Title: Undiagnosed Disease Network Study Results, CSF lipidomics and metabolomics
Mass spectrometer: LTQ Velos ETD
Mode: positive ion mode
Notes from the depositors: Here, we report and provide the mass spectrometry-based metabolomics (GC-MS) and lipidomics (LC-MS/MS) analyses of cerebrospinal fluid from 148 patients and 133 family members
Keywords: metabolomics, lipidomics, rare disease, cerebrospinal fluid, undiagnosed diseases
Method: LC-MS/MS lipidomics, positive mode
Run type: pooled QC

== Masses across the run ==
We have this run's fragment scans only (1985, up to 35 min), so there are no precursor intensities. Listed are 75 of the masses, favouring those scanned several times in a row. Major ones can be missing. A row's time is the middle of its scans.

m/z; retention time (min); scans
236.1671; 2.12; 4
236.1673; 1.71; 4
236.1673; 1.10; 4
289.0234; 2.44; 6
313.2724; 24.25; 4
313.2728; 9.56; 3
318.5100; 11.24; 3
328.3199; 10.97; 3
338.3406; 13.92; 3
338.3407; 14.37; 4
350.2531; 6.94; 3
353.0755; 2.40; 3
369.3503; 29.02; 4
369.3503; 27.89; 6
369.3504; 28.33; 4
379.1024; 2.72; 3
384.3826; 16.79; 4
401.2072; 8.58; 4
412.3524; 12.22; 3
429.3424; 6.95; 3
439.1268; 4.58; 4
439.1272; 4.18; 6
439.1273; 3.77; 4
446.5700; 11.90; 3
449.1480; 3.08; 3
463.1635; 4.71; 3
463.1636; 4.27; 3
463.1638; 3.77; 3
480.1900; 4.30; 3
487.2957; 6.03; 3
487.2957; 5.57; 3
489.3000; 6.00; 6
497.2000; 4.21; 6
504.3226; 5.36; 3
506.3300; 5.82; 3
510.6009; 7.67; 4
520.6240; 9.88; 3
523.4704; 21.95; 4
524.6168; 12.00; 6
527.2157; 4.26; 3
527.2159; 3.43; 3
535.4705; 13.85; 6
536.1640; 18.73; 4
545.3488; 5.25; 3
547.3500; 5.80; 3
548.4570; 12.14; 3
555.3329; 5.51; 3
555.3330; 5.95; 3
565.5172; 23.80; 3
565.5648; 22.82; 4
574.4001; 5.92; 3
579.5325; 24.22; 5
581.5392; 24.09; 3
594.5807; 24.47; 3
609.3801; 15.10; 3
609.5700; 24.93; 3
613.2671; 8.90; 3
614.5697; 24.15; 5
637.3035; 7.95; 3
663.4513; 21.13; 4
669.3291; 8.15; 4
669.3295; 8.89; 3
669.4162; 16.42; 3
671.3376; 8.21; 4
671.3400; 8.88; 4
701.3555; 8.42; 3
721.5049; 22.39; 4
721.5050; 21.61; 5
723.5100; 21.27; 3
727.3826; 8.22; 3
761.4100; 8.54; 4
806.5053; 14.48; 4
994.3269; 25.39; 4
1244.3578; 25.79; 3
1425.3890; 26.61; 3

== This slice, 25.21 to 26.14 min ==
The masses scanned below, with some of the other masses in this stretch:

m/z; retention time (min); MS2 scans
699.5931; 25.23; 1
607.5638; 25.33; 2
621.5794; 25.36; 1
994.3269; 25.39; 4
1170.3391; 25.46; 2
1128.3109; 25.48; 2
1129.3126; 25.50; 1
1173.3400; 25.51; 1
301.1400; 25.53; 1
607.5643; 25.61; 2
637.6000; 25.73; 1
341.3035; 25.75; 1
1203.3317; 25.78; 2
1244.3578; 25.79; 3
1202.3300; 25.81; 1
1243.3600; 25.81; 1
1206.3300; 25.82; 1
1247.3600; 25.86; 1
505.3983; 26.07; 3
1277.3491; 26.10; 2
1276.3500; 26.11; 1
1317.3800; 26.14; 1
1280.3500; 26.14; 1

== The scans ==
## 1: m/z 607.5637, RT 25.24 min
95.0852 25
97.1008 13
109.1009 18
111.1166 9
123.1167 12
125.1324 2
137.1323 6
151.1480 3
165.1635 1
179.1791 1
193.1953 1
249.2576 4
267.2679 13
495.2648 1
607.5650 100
The ion is C39H75O4+.
Peak assignments:
- 95.0852 = C7H11+
- 97.1008 = C7H13+
- 109.1009 = C8H13+
- 111.1166 = C8H15+
- 123.1167 = C9H15+
- 125.1324 = C9H17+
- 137.1323 = C10H17+
- 151.1480 = C11H19+
- 165.1635 = C12H21+
- 249.2576 = C18H33+
- 267.2679 = C18H35O+
- 607.5650 = C39H75O4+ precursor

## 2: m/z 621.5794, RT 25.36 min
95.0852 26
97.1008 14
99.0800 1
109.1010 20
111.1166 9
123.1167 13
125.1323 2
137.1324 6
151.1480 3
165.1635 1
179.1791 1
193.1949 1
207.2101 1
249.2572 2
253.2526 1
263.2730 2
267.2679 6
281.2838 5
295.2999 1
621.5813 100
Ion formula probably C40H77O4+.
Peak assignments:
- 95.0852 = C7H11+
- 97.1008 = C7H13+
- 109.1010 = C8H13+
- 111.1166 = C8H15+
- 123.1167 = C9H15+
- 125.1323 = C9H17+
- 137.1324 = C10H17+
- 151.1480 = C11H19+
- 165.1635 = C12H21+
- 179.1791 = C13H23+
- 249.2572 = C18H33+
- 253.2526 = C17H33O+
- 263.2730 = C19H35+
- 267.2679 = C18H35O+
- 281.2838 = C19H37O+
- 621.5813 = C40H77O4+ precursor

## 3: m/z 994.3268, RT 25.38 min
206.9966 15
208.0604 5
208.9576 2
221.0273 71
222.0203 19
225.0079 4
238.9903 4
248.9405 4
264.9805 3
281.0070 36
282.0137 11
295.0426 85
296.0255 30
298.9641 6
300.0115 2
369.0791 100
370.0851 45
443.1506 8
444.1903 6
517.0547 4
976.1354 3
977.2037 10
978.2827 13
Likely siloxane background ion. A better scan would help confirm this.

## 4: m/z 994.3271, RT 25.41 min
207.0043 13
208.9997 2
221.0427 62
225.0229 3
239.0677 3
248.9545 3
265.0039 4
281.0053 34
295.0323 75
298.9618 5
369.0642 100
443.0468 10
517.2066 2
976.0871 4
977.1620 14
Likely siloxane background ion. A better scan would help confirm this.

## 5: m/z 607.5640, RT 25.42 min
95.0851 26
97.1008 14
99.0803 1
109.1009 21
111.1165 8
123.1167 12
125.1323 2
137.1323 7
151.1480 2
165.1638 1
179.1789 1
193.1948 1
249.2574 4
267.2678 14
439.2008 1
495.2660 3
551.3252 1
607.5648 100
The ion is C39H75O4+.
Peak assignments:
- 95.0851 = C7H11+
- 97.1008 = C7H13+
- 109.1009 = C8H13+
- 111.1165 = C8H15+
- 123.1167 = C9H15+
- 125.1323 = C9H17+
- 137.1323 = C10H17+
- 151.1480 = C11H19+
- 165.1638 = C12H21+
- 249.2574 = C18H33+
- 267.2678 = C18H35O+
- 607.5648 = C39H75O4+ precursor

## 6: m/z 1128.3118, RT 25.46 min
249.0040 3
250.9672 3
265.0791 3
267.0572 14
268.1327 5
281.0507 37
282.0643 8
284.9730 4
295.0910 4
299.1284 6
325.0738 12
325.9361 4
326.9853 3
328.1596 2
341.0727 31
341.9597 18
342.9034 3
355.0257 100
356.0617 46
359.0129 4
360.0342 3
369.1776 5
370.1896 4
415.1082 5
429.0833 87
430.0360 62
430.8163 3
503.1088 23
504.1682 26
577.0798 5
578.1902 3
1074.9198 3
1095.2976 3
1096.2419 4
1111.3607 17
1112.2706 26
Likely siloxane background ion. A better scan would help confirm this.

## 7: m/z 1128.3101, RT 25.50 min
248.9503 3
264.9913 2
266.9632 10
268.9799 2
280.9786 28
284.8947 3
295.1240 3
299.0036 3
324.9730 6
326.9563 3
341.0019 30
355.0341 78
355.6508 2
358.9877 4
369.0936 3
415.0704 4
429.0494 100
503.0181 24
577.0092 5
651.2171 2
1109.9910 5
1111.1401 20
Likely siloxane background ion. A better scan would help confirm this.

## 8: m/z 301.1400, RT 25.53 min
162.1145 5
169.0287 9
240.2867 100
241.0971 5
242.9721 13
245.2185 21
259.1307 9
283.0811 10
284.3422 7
Ion formula probably C16H22NaO4+. A better scan would help confirm this.

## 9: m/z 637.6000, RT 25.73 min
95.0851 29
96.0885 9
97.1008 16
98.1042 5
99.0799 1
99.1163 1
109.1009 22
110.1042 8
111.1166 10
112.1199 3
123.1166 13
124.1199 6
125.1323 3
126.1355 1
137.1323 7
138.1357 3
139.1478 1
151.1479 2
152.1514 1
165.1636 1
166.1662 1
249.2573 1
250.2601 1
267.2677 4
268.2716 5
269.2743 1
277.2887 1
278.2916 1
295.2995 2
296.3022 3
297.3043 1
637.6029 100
Small ions: 151.1479 C11H19+, 137.1323 C10H17+, 125.1323 C9H17+, 123.1166 C9H15+, 111.1166 C8H15+, 109.1009 C8H13+, 97.1008 C7H13+, 95.0851 C7H11+.

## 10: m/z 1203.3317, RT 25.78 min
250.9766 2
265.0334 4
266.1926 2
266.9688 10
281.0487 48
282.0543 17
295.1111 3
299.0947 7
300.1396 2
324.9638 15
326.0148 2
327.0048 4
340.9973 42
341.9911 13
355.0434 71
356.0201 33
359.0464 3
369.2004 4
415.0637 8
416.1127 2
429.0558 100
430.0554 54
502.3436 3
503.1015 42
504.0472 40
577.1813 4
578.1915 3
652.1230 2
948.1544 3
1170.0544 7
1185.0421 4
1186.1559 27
Likely siloxane background ion. A better scan would help confirm this.

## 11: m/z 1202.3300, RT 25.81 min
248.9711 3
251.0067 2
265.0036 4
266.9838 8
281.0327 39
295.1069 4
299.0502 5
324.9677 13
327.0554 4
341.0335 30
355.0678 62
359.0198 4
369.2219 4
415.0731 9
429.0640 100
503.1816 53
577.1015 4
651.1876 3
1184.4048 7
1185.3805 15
Likely siloxane background ion. A better scan would help confirm this.

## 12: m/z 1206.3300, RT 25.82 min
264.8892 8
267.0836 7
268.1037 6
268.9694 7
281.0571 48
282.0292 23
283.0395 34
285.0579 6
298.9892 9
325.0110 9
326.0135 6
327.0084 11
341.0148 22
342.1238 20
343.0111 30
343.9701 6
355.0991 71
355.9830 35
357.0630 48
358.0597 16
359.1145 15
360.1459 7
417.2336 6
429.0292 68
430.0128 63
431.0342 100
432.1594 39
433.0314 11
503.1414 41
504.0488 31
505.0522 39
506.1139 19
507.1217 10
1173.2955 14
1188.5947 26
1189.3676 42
Likely siloxane background ion. A better scan would help confirm this.

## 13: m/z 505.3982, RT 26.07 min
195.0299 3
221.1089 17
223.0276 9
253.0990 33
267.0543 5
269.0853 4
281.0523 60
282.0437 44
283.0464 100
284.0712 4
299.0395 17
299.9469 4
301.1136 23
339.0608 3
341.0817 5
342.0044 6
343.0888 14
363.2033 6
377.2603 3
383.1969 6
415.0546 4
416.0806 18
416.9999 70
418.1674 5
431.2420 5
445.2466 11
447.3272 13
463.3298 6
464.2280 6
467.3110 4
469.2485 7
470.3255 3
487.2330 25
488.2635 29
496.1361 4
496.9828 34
Ion formula probably C30H53N2O4+. A better scan would help confirm this. Much of the strong signal is not assigned to this ion.

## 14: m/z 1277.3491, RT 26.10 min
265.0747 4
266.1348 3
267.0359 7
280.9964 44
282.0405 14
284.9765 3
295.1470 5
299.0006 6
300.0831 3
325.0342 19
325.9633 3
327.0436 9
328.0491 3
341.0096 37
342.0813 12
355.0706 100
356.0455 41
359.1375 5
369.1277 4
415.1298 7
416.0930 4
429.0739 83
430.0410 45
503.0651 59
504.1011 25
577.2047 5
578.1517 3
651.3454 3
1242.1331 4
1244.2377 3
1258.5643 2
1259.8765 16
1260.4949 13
Likely siloxane background ion. A better scan would help confirm this.

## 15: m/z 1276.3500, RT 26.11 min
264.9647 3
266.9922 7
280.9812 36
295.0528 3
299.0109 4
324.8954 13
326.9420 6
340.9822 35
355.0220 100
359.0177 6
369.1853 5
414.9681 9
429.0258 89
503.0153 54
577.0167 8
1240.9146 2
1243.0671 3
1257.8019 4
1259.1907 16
Likely siloxane background ion. A better scan would help confirm this.

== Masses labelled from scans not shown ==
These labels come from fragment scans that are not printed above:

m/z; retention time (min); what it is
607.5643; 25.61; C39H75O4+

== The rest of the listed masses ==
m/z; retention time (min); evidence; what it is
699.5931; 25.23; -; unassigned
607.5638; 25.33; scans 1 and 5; C39H75O4+
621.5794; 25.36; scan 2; tentatively C40H77O4+
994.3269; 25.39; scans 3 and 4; probably a siloxane background ion
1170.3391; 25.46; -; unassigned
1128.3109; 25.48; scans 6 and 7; probably a siloxane background ion
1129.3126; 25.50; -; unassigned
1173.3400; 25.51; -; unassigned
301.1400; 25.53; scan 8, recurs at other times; tentatively C16H22NaO4+ (perhaps background, or a peak's tail)
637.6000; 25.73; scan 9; unassigned
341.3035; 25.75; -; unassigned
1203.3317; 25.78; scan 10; probably a siloxane background ion
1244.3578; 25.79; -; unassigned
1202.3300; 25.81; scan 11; probably a siloxane background ion
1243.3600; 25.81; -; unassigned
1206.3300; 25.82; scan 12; probably a siloxane background ion
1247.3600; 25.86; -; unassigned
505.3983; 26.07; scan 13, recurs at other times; tentatively C30H53N2O4+ (the spectrum may be mixed) (perhaps background, or a peak's tail)
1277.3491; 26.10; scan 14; probably a siloxane background ion
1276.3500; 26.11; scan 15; probably a siloxane background ion
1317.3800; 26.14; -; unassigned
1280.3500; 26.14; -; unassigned